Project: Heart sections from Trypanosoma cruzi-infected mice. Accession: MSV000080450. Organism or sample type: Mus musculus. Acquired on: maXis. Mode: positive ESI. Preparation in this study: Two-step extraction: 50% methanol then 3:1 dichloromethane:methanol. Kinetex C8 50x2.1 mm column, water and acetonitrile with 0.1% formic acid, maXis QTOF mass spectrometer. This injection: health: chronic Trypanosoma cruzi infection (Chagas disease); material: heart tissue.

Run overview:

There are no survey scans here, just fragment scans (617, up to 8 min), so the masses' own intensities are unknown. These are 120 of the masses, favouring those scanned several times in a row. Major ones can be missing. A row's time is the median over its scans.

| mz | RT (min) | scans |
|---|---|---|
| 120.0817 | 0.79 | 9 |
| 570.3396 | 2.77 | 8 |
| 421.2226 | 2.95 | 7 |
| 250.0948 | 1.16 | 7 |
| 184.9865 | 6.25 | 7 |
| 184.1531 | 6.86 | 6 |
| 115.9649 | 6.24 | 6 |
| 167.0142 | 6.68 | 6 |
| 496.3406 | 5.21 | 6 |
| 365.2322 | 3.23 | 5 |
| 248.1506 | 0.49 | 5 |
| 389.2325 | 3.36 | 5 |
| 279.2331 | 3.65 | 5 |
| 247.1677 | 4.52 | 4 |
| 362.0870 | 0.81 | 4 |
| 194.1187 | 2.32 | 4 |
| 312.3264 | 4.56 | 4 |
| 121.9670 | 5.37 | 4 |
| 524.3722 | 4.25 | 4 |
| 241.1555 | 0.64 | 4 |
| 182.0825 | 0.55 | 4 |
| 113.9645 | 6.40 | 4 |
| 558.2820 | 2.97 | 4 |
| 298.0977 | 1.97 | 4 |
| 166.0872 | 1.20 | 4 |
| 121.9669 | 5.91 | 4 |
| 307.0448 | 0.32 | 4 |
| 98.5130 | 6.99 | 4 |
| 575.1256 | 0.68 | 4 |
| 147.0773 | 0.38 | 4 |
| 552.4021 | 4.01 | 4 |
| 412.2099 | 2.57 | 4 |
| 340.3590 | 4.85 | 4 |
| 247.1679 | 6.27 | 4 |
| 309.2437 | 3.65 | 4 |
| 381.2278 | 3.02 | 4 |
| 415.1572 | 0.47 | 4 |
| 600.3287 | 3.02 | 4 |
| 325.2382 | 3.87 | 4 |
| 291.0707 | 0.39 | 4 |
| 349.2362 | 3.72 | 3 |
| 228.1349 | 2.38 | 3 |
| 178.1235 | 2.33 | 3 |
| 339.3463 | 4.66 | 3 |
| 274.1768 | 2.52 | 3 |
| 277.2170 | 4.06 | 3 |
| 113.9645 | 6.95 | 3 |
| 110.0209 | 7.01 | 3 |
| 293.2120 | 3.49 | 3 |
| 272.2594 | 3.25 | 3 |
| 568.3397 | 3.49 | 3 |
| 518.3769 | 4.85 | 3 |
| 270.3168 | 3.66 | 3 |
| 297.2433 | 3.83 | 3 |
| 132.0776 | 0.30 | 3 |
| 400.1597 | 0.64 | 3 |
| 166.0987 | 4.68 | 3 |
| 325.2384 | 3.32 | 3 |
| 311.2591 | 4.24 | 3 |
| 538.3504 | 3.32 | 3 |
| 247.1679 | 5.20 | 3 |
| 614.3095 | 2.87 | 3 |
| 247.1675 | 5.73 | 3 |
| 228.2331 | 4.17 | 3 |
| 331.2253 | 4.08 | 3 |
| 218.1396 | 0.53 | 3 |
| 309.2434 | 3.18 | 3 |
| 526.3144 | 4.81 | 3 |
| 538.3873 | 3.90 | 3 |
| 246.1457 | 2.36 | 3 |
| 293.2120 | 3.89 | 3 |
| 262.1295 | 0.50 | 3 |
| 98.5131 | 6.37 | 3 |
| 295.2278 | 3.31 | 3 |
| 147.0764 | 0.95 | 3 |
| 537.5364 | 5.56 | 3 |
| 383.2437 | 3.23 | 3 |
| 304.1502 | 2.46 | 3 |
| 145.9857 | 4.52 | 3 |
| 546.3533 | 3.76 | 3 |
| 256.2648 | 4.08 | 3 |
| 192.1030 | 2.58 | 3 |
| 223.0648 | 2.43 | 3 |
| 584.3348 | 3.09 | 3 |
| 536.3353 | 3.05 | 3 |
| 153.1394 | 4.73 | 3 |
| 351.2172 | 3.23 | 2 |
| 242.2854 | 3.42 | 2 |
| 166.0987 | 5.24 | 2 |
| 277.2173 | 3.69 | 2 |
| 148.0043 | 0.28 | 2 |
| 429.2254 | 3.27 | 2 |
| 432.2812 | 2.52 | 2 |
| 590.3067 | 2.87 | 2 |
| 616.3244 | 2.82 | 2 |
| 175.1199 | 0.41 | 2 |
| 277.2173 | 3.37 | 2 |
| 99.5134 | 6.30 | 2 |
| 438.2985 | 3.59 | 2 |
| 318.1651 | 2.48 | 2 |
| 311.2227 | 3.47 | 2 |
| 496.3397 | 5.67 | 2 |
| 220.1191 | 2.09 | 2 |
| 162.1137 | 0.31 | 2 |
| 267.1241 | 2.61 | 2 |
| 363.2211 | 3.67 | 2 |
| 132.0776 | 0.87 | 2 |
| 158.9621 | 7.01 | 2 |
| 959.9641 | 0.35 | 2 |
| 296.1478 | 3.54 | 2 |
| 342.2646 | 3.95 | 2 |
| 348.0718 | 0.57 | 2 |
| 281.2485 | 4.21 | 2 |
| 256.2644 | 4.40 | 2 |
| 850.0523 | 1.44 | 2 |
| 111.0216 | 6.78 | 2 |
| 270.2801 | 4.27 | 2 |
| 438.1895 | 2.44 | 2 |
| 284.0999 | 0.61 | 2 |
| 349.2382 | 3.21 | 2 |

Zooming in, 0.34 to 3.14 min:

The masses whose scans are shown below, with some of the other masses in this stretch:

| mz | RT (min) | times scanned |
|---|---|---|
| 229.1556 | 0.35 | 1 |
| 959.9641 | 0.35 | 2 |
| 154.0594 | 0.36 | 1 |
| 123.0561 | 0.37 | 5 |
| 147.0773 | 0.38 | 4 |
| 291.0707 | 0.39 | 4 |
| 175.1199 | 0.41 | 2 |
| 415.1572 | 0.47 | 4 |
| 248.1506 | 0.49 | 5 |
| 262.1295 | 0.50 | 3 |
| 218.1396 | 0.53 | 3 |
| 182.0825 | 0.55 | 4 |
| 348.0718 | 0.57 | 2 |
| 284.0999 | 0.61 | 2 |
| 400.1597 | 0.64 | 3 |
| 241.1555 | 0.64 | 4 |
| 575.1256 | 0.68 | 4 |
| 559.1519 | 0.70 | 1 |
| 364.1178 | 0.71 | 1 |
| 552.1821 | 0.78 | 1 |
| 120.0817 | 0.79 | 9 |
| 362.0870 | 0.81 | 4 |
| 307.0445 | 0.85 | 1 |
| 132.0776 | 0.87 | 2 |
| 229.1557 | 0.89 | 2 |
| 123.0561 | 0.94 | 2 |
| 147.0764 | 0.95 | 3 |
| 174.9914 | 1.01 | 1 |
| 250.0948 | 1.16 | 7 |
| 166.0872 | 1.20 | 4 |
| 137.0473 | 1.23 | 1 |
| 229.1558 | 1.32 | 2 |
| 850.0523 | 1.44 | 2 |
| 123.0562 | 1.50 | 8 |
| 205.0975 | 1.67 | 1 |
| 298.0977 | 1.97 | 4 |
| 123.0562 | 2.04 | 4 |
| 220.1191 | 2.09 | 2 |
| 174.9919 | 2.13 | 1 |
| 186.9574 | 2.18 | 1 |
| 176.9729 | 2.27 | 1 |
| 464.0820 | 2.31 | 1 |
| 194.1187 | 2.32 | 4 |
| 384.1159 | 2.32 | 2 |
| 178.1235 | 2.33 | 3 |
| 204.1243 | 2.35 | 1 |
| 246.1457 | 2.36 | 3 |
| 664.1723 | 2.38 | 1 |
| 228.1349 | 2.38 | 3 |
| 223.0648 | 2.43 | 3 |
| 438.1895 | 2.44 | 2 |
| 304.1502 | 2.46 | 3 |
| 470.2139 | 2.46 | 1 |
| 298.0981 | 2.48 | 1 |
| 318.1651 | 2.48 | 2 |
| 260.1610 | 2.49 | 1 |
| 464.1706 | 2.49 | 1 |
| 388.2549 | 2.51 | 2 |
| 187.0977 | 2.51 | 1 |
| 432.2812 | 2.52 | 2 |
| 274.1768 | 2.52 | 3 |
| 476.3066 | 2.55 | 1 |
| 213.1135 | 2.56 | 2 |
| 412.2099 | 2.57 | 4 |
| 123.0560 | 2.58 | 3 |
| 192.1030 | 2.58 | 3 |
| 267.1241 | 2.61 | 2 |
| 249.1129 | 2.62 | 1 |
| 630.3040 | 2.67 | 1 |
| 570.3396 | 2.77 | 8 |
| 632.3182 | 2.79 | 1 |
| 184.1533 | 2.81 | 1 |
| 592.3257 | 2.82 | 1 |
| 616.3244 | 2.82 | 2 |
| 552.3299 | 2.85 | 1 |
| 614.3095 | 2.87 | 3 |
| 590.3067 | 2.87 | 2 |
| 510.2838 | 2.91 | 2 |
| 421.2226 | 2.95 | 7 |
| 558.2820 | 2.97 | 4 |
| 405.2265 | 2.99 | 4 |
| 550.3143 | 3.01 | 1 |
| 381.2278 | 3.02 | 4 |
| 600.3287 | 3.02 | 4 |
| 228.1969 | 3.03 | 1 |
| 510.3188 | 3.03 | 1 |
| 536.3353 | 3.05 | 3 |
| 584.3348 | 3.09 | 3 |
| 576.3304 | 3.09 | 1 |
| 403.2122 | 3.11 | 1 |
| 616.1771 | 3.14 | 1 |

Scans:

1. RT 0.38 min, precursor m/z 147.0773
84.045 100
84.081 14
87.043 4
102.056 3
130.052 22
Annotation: Glutamine, C5H10N2O3, [M+H]+, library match (level 2). SMILES N=C(O)CCC(N)C(=O)O A positional isomer or stereoisomer could give the same spectrum.
Peak assignments:
  84.045 C4H6NO+
  102.056 C4H8NO2+
  130.052 C5H8NO3+

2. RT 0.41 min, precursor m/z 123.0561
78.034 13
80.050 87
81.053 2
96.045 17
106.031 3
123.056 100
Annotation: Ion formula C6H7N2O+; adduct and structure open. Confidence 1.00.
Peak assignments:
  78.034 C5H4N+
  80.050 C5H6N+
  96.045 C5H6NO+
  123.056 C6H7N2O+ precursor

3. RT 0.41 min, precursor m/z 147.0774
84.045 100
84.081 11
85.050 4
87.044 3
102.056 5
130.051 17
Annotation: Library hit: Glutamine; C5H10N2O3; [M+H]+; N=C(O)CCC(N)C(=O)O. Stereochemistry is not determined.
Peak assignments:
  84.045 C4H6NO+
  102.056 C4H8NO2+
  130.051 C5H8NO3+

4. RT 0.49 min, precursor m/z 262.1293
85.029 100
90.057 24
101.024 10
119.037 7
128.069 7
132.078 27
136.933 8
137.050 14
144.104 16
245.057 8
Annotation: Fragments are those of a acylcarnitine. Mass fits CAR 4:1;O2, C11H19NO6, as [M+H]+. The places of the oxygens and of any double bond are not determined.
Peak assignments:
  85.029 C4H5O2+
  90.057 C3H8NO2+
  101.024 C4H5O3+
  144.104 C7H14NO2+

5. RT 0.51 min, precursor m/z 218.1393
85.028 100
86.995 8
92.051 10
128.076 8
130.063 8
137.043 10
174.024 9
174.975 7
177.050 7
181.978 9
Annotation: Ion formula C10H20NO4+; adduct and structure open. Confidence 0.93.
Peak assignments:
  85.028 C4H5O2+
  92.051 C6H6N+

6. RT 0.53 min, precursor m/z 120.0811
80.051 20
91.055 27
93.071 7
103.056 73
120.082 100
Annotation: Ion formula C8H10N+; adduct and structure open. Confidence 1.00.
Peak assignments:
  80.051 C5H6N+
  91.055 C7H7+
  93.071 C7H9+
  103.056 C8H7+
  120.082 C8H10N+ precursor

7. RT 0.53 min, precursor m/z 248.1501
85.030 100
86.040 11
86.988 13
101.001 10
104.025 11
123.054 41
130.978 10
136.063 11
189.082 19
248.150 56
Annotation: Lipid: CAR 4:0;O (C11H21NO5, [M+H]+). Only the carbons, unsaturation and extra oxygens of the chain are known.
Peak assignments:
  85.030 C4H5O2+
  136.063 C4H10NO4+
  248.150 C11H22NO5+ precursor

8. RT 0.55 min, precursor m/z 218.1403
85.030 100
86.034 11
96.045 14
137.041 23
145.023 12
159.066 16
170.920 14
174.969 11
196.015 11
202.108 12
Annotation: Ion formula C10H20NO4+; adduct and structure open. Confidence 0.93.
Peak assignments:
  85.030 C4H5O2+
  96.045 C5H6NO+
  159.066 C7H11O4+
  202.108 C9H16NO4+

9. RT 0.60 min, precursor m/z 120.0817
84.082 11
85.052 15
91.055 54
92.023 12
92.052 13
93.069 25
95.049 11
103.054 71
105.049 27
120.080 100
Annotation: Ion formula C8H10N+; adduct and structure open. Confidence 1.00.
Peak assignments:
  91.055 C7H7+
  92.052 C6H6N+
  103.054 C8H7+
  120.080 C8H10N+ precursor

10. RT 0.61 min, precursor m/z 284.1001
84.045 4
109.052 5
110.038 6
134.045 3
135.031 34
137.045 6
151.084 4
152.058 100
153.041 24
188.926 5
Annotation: Likely formula C10H13N5O5 ([M+H]+, ion C10H14N5O5+). Confidence 0.96.
Peak assignments:
  135.031 C5H3N4O+
  137.045 C4H9O5+
  152.058 C5H6N5O+
  153.041 C5H5N4O2+
Chance of each structure for C10H13N5O5 [M+H]+:
  Guanosine, Nc1nc2c(ncn2C2OC(CO)C(O)C2O)c(=O)[nH]1 (0.41)
  none of these (0.59)

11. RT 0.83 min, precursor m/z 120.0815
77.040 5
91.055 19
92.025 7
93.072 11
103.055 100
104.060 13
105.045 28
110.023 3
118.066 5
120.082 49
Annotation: Ion formula C8H10N+; adduct and structure open. Confidence 1.00.
Peak assignments:
  77.040 C6H5+
  91.055 C7H7+
  93.072 C7H9+
  103.055 C8H7+
  120.082 C8H10N+ precursor

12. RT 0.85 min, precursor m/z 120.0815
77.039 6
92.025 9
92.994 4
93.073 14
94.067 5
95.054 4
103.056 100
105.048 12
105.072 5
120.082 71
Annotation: Ion formula C8H10N+; adduct and structure open. Confidence 1.00.
Peak assignments:
  77.039 C6H5+
  94.067 C6H8N+
  103.056 C8H7+
  120.082 C8H10N+ precursor

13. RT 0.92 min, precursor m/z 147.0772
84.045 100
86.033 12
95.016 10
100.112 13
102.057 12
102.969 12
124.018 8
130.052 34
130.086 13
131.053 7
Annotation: Likely formula C5H10N2O3 ([M+H]+, ion C5H11N2O3+). Confidence 0.94.
Peak assignments:
  84.045 C4H6NO+
  130.052 C5H8NO3+
Chance of each structure for C5H10N2O3 [M+H]+:
  Glutamine, NC(=O)CCC(N)C(=O)O (0.49)
  [(1R)-1,4-diamino-4-oxobutyl] formate, NC(=O)CCC(N)OC=O (0.04)
  Isoglutamine, NC(=O)C(N)CCC(=O)O (0.04)
  none of these (0.43)

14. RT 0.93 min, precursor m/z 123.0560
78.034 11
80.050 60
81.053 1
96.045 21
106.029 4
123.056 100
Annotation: Nicotinamide, NC(=O)c1cccnc1; C6H6N2O, [M+H]+. No standard was run. Confidence 0.91.
Peak assignments:
  78.034 C5H4N+
  80.050 C5H6N+
  96.045 C5H6NO+
  106.029 C6H4NO+
  123.056 C6H7N2O+ precursor
Chance of each structure for C6H6N2O [M+H]+:
  Nicotinamide, NC(=O)c1cccnc1 (0.91)
  none of these (0.09)

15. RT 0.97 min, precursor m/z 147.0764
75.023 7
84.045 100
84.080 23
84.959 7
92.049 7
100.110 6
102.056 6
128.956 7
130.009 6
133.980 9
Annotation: Likely formula C5H10N2O3 ([M+H]+, ion C5H11N2O3+). Confidence 0.95.
Peak assignments:
  84.045 C4H6NO+
  102.056 C4H8NO2+
Chance of each structure for C5H10N2O3 [M+H]+:
  Glutamine, NC(=O)CCC(N)C(=O)O (0.30)
  none of these (0.70)

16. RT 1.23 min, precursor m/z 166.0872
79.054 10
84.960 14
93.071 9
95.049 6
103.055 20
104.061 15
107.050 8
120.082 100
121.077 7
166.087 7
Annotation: Formula C9H11NO2, ion [M+H]+. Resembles Phenylalanine (c1cccc(CC(N)C(=O)O)c1) but not peak for peak; possibly an isomer.
Peak assignments:
  79.054 C6H7+
  93.071 C7H9+
  95.049 C6H7O+
  103.055 C8H7+
  107.050 C7H7O+
  120.082 C8H10N+
  166.087 C9H12NO2+ precursor

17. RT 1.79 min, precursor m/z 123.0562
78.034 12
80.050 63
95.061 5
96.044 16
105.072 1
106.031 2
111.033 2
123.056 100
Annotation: Nicotinamide, NC(=O)c1cccnc1; C6H6N2O, [M+H]+. No standard was run. Confidence 0.90. Likely class: Pyridines and derivatives.
Peak assignments:
  78.034 C5H4N+
  80.050 C5H6N+
  95.061 C5H7N2+
  96.044 C5H6NO+
  123.056 C6H7N2O+ precursor
Chance of each structure for C6H6N2O [M+H]+:
  Nicotinamide, NC(=O)c1cccnc1 (0.90)
  none of these (0.10)

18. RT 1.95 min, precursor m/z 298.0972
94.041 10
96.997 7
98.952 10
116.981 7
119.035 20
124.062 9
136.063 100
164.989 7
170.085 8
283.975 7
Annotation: Likely formula C11H15N5O3S ([M+H]+, ion C11H16N5O3S+). Confidence 0.99.
Peak assignments:
  94.041 C4H4N3+
  96.997 CH5O3S+
  119.035 C5H3N4+
  136.063 C5H6N5+
Chance of each structure for C11H15N5O3S [M+H]+:
  5'-methylthioadenosine, CSCC1OC(n2cnc3c(N)ncnc32)C(O)C1O (0.14)
  CSC1C(O)C(CO)OC1n1cnc2c(N)ncnc21 (0.12)
  CC1(n2cnc3c(N)ncnc32)OC(CO)C(O)C1S (0.05)
  CSC1C(CO)OC(n2cnc3c(N)ncnc32)C1O (0.05)
  none of these (0.64)

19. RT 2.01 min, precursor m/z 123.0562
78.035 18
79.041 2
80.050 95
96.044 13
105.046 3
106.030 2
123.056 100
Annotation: Nicotinamide, NC(=O)c1cccnc1; C6H6N2O, [M+H]+. No standard was run. Confidence 0.90. Likely class: Pyridines and derivatives.
Peak assignments:
  78.035 C5H4N+
  80.050 C5H6N+
  96.044 C5H6NO+
  123.056 C6H7N2O+ precursor
Chance of each structure for C6H6N2O [M+H]+:
  Nicotinamide, NC(=O)c1cccnc1 (0.90)
  none of these (0.10)

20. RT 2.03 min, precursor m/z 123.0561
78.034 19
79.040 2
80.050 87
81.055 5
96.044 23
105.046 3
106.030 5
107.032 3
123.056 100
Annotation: Nicotinamide, NC(=O)c1cccnc1; C6H6N2O, [M+H]+. No standard was run. Confidence 0.91.
Peak assignments:
  78.034 C5H4N+
  80.050 C5H6N+
  96.044 C5H6NO+
  106.030 C6H4NO+
  123.056 C6H7N2O+ precursor
Chance of each structure for C6H6N2O [M+H]+:
  Nicotinamide, NC(=O)c1cccnc1 (0.91)
  none of these (0.09)

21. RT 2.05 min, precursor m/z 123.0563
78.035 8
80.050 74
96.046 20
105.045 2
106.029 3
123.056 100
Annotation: Nicotinamide, NC(=O)c1cccnc1; C6H6N2O, [M+H]+. No standard was run. Confidence 0.91.
Peak assignments:
  78.035 C5H4N+
  80.050 C5H6N+
  96.046 C5H6NO+
  106.029 C6H4NO+
  123.056 C6H7N2O+ precursor
Chance of each structure for C6H6N2O [M+H]+:
  Nicotinamide, NC(=O)c1cccnc1 (0.91)
  none of these (0.09)

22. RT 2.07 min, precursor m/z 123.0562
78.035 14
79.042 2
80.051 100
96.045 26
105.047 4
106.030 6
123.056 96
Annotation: Nicotinamide, NC(=O)c1cccnc1; C6H6N2O, [M+H]+. No standard was run. Confidence 0.90. Likely class: Pyridines and derivatives.
Peak assignments:
  78.035 C5H4N+
  80.051 C5H6N+
  96.045 C5H6NO+
  106.030 C6H4NO+
  123.056 C6H7N2O+ precursor
Chance of each structure for C6H6N2O [M+H]+:
  Nicotinamide, NC(=O)c1cccnc1 (0.90)
  none of these (0.10)

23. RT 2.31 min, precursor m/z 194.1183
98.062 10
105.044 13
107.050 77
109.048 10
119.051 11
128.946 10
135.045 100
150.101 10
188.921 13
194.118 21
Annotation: Ion formula C11H16NO2+; adduct and structure open. Confidence 0.99.
Peak assignments:
  107.050 C7H7O+
  119.051 C8H7O+
  135.045 C8H7O2+
  194.118 C11H16NO2+ precursor

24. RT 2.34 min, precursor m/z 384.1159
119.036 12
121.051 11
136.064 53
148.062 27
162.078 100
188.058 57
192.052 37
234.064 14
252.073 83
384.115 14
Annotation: C14H17N5O8, seen as [M+H]+. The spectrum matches S-N6-succinyladenosine, O=C(O)CC(Nc1ncnc2c1ncn2C1OC(CO)C(O)C1O)C(=O)O (MSI level 2). A positional isomer or stereoisomer could give the same spectrum.
Peak assignments:
  136.064 C5H6N5+ protonated adenine
  384.115 C14H18N5O8+ precursor

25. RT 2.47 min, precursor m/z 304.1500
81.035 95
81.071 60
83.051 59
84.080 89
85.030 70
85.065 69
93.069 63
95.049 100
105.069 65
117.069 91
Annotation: Ion formula probably C12H22N3O6+. This spectrum alone may not be enough to confirm it. Confidence 0.60.
Peak assignments:
  81.035 C5H5O+
  81.071 C6H9+
  83.051 C5H7O+
  84.080 C5H10N+
  85.030 C4H5O2+
  85.065 C5H9O+
  93.069 C7H9+
  95.049 C6H7O+

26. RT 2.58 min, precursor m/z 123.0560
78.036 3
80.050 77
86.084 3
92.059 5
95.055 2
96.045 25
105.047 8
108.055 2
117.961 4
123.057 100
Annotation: Ion formula C6H7N2O+; adduct and structure open. Confidence 1.00.
Peak assignments:
  80.050 C5H6N+
  96.045 C5H6NO+
  105.047 C6H5N2+
  123.057 C6H7N2O+ precursor

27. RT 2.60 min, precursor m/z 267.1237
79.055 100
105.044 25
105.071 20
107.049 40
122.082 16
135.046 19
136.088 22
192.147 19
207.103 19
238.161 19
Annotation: Ion formula C14H19O5+; adduct and structure open. Confidence 0.93.
Peak assignments:
  79.055 C6H7+
  105.071 C8H9+
  107.049 C7H7O+
  135.046 C8H7O2+
  207.103 C12H15O3+

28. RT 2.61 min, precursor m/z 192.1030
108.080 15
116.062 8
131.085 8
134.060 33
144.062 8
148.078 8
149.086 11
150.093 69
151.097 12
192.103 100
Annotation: Ion formula C11H14NO2+; adduct and structure open. Confidence 0.98.
Peak assignments:
  134.060 C8H8NO+
  148.078 C9H10NO+
  150.093 C9H12NO+
  192.103 C11H14NO2+ precursor

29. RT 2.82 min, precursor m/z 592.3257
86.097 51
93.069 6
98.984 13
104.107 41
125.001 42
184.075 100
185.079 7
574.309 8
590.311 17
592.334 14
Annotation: [M+H]+ of C28H50NO10P; a weak lead is 2-(prostaglandin H2)-glycero-3-phosphocholine, CCCCCC(O)C=CC1C2CC(OO2)C1CC=CCCCC(=O)OC(CO)COP(=O)([O-])OCC[N+](C)(C)C or something close to it. Confidence 0.51.
Peak assignments:
  86.097 C5H12N+
  93.069 C7H9+
  98.984 H4O4P+
  104.107 C5H14NO+
  125.001 C2H6O4P+
  184.075 C5H15NO4P+
  592.334 C28H51NO10P+ precursor
Chance of each structure for C28H50NO10P [M+H]+:
  2-(prostaglandin H2)-glycero-3-phosphocholine, CCCCCC(O)C=CC1C2CC(OO2)C1CC=CCCCC(=O)OC(CO)COP(=O)([O-])OCC[N+](C)(C)C (0.16)
  2-(prostaglandin E2)-glycero-3-phosphocholine, CCCCCC(O)C=CC1C(O)CC(=O)C1CC=CCCCC(=O)OC(CO)COP(=O)([O-])OCC[N+](C)(C)C (0.12)
  none of these (0.72)

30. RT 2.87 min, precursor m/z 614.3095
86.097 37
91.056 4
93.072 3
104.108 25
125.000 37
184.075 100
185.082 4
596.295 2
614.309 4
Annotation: Comes out with scan 29, and together they fit one molecule, C28H50NO10P, as [M+H]+ there and [M+Na]+ here. So this ion is probably C28H50NNaO10P+.
Peak assignments:
  86.097 C5H12N+
  104.108 C5H14NO+
  614.309 C28H50NNaO10P+ precursor

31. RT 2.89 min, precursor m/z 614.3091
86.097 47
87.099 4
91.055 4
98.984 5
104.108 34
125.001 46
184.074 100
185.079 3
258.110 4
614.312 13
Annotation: Appears at about the same time as scan 29, and the two masses fit one molecule, C28H50NO10P, as [M+H]+ there and [M+Na]+ here. The ion is then C28H50NNaO10P+.
Peak assignments:
  86.097 C5H12N+
  104.108 C5H14NO+
  614.312 C28H50NNaO10P+ precursor

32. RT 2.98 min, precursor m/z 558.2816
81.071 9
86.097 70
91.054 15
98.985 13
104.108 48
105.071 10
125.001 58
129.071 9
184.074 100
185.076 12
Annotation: Small ions: 129.071 C10H9+, 105.071 C8H9+, 104.108 C5H14NO+, 86.097 C5H12N+, 81.071 C6H9+. Commonly read as 104.108 (choline), though other structures fit. Candidate ion formulas, none certain: C27H45NO9P+ 0.15. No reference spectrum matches.

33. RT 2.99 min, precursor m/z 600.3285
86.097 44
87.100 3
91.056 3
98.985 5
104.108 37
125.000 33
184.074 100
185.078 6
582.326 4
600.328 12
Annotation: Likely formula C30H50NO9P ([M+H]+, ion C30H51NO9P+). Confidence 0.73.
Peak assignments:
  86.097 C5H12N+
  98.985 H4O4P+
  104.108 C5H14NO+
  125.000 C2H6O4P+
  184.074 C5H15NO4P+
  600.328 C30H51NO9P+ precursor

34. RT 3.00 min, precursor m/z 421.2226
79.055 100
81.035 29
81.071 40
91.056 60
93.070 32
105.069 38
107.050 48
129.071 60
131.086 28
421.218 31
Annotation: Ion formula probably C23H33O7+. Confidence 0.86.
Peak assignments:
  79.055 C6H7+
  81.035 C5H5O+
  81.071 C6H9+
  91.056 C7H7+
  93.070 C7H9+
  107.050 C7H7O+
  129.071 C10H9+
  131.086 C10H11+

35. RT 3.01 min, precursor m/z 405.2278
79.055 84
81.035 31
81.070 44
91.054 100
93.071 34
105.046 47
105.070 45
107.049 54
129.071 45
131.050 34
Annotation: Likely formula C23H32O6 ([M+H]+, ion C23H33O6+). Confidence 0.78.
Peak assignments:
  79.055 C6H7+
  81.035 C5H5O+
  81.070 C6H9+
  91.054 C7H7+
  93.071 C7H9+
  105.070 C8H9+
  107.049 C7H7O+
  129.071 C10H9+
  131.050 C9H7O+

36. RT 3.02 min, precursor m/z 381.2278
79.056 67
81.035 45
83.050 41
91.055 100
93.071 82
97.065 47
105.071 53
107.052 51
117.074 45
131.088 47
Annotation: Ion formula C21H33O6+; adduct and structure open. Confidence 0.97.
Peak assignments:
  79.056 C6H7+
  81.035 C5H5O+
  83.050 C5H7O+
  91.055 C7H7+
  93.071 C7H9+
  97.065 C6H9O+
  105.071 C8H9+

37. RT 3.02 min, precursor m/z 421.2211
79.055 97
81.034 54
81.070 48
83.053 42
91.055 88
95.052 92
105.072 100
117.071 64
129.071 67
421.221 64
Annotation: Ion formula probably C23H33O7+. A better scan would help confirm this. Confidence 0.81.
Peak assignments:
  79.055 C6H7+
  81.034 C5H5O+
  81.070 C6H9+
  91.055 C7H7+
  105.072 C8H9+
  117.071 C9H9+
  129.071 C10H9+
  421.221 C23H33O7+ precursor

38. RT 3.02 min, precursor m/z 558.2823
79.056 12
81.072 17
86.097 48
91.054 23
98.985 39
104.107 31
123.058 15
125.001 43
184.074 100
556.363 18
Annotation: Small ions: 104.107 C5H14NO+, 86.097 C5H12N+, 81.072 C6H9+, 79.056 C6H7+. Commonly read as 104.107 (choline), though other structures fit. Candidate ion formulas, none certain: C27H45NO9P+ 0.10. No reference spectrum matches.

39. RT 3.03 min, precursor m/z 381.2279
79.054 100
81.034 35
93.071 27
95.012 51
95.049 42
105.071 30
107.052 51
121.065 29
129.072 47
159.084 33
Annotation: Ion formula probably C21H33O6+. Confidence 0.57.
Peak assignments:
  79.054 C6H7+
  81.034 C5H5O+
  93.071 C7H9+
  95.012 C5H3O2+
  95.049 C6H7O+
  105.071 C8H9+
  121.065 C8H9O+
  129.072 C10H9+

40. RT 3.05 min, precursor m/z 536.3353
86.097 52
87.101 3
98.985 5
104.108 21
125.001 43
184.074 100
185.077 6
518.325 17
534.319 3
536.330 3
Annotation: Likely formula C26H50NO8P ([M+H]+, ion C26H51NO8P+). Confidence 0.99.
Peak assignments:
  86.097 C5H12N+
  98.985 H4O4P+
  104.108 C5H14NO+
  125.001 C2H6O4P+
  184.074 C5H15NO4P+
  518.325 C26H49NO7P+

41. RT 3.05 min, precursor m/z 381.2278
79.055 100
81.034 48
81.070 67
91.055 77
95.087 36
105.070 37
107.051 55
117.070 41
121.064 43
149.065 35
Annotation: Small ions: 95.087 C7H11+, 91.055 C7H7+, 79.055 C6H7+. Commonly read as 91.055 (benzyl or tropylium), though other structures fit. No confident formula. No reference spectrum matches.

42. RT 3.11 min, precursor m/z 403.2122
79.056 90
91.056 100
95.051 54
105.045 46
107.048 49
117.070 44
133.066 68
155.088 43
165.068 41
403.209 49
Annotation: Likely formula C23H30O6 ([M+H]+, ion C23H31O6+). Confidence 0.85.
Peak assignments:
  79.056 C6H7+
  91.056 C7H7+
  95.051 C6H7O+
  117.070 C9H9+
  133.066 C9H9O+
  155.088 C12H11+
Chance of each structure for C23H30O6 [M+H]+:
  Fenprostalene, COC(=O)CCC=C=CCC1C(O)CC(O)C1C=CC(O)COc1ccccc1 (0.16)
  none of these (0.84)

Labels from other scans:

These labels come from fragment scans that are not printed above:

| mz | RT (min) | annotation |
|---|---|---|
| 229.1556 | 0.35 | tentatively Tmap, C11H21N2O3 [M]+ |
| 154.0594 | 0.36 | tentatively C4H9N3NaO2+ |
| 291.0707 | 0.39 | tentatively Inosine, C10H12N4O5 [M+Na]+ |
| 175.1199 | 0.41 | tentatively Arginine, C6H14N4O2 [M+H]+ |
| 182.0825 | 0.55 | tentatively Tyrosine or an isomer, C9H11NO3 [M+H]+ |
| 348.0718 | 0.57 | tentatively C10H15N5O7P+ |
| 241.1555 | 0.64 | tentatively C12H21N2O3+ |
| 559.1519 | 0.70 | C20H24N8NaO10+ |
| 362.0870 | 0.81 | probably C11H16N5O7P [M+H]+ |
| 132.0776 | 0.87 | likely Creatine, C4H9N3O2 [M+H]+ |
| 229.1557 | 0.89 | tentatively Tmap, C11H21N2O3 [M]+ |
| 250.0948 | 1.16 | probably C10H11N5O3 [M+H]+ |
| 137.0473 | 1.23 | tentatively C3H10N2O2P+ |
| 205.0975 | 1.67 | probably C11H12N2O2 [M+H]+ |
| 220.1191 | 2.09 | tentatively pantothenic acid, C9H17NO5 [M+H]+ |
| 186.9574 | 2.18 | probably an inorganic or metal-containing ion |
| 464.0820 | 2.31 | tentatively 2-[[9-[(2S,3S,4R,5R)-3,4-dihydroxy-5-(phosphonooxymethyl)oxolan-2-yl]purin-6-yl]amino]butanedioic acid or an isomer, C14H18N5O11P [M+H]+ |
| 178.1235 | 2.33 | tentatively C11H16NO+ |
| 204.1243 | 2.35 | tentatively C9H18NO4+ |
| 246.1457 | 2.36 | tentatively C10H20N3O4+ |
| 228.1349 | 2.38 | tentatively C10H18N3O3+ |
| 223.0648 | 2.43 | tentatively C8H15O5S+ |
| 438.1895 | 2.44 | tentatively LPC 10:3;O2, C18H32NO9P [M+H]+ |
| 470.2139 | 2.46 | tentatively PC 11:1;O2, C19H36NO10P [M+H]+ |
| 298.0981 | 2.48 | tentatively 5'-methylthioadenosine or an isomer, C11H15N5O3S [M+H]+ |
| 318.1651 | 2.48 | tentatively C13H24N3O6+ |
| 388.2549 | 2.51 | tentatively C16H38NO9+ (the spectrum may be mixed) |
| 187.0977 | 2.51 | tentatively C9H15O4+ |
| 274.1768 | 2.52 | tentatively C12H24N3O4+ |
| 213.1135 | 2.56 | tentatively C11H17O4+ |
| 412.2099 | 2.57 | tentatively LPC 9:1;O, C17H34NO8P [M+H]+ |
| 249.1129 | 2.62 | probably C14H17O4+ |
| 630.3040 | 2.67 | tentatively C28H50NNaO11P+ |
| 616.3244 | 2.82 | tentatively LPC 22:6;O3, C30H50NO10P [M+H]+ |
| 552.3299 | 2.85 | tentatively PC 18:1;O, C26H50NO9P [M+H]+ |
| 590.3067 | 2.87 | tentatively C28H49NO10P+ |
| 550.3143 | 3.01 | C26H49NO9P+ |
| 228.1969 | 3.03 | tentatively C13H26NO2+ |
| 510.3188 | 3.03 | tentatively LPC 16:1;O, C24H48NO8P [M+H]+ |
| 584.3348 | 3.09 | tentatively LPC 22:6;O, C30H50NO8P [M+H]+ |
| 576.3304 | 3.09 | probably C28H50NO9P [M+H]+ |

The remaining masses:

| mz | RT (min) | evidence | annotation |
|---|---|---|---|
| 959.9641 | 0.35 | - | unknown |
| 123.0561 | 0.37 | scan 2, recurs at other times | C6H7N2O+ (perhaps background, or a peak's tail) |
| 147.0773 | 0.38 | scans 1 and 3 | putatively Glutamine, C5H10N2O3 [M+H]+ |
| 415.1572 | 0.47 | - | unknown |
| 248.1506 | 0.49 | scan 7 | CAR 4:0;O, C11H21NO5 [M+H]+ |
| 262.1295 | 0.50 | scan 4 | CAR 4:1;O2, C11H19NO6 [M+H]+ |
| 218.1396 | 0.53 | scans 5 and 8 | C10H20NO4+ |
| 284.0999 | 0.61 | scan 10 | probably C10H13N5O5 [M+H]+ |
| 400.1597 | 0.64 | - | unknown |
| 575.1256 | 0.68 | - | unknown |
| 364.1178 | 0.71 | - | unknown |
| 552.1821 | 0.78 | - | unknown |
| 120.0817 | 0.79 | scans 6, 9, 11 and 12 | C8H10N+ |
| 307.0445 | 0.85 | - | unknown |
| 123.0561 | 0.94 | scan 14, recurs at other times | Nicotinamide, C6H6N2O [M+H]+ (perhaps background, or a peak's tail) |
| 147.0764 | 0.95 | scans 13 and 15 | probably C5H10N2O3 [M+H]+ |
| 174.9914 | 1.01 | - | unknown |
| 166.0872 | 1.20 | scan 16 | tentatively Phenylalanine or an isomer, C9H11NO2 [M+H]+ |
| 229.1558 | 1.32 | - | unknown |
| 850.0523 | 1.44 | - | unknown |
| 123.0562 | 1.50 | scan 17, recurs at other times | Nicotinamide, C6H6N2O [M+H]+ (perhaps background, or a peak's tail) |
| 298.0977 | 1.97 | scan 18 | probably C11H15N5O3S [M+H]+ |
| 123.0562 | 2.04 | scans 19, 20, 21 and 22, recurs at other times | Nicotinamide, C6H6N2O [M+H]+ (perhaps background, or a peak's tail) |
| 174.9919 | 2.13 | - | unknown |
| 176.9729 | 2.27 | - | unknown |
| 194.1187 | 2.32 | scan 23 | C11H16NO2+ |
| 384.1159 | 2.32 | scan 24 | putatively S-N6-succinyladenosine, C14H17N5O8 [M+H]+ |
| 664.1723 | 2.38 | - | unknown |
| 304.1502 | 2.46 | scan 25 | tentatively C12H22N3O6+ |
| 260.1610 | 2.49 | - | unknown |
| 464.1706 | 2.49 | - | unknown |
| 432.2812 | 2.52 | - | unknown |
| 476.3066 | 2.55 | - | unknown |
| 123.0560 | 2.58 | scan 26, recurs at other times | C6H7N2O+ (perhaps background, or a peak's tail) |
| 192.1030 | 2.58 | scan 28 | C11H14NO2+ |
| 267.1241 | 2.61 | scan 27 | C14H19O5+ |
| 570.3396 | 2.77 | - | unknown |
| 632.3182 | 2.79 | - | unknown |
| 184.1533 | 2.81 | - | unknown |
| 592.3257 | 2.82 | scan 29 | tentatively 2-(prostaglandin H2)-glycero-3-phosphocholine or an isomer, C28H50NO10P [M+H]+ |
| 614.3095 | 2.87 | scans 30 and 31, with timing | probably [M+Na]+ of the molecule that gives 592.3257 (C28H50NO10P) |
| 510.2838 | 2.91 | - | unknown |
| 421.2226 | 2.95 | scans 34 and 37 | tentatively C23H33O7+ |
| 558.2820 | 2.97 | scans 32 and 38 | unknown |
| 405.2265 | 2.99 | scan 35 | probably C23H32O6 [M+H]+ |
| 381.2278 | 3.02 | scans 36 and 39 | C21H33O6+ |
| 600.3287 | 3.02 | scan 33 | probably C30H50NO9P [M+H]+ |
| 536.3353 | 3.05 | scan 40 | probably C26H50NO8P [M+H]+ |
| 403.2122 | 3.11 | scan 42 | probably C23H30O6 [M+H]+ |
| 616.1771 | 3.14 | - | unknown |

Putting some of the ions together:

- At 2.82 min, 2 masses probably come from one molecule, tentatively 2-(prostaglandin H2)-glycero-3-phosphocholine or an isomer (C28H50NO10P): 592.3257 [M+H]+ and 614.3095 [M+Na]+.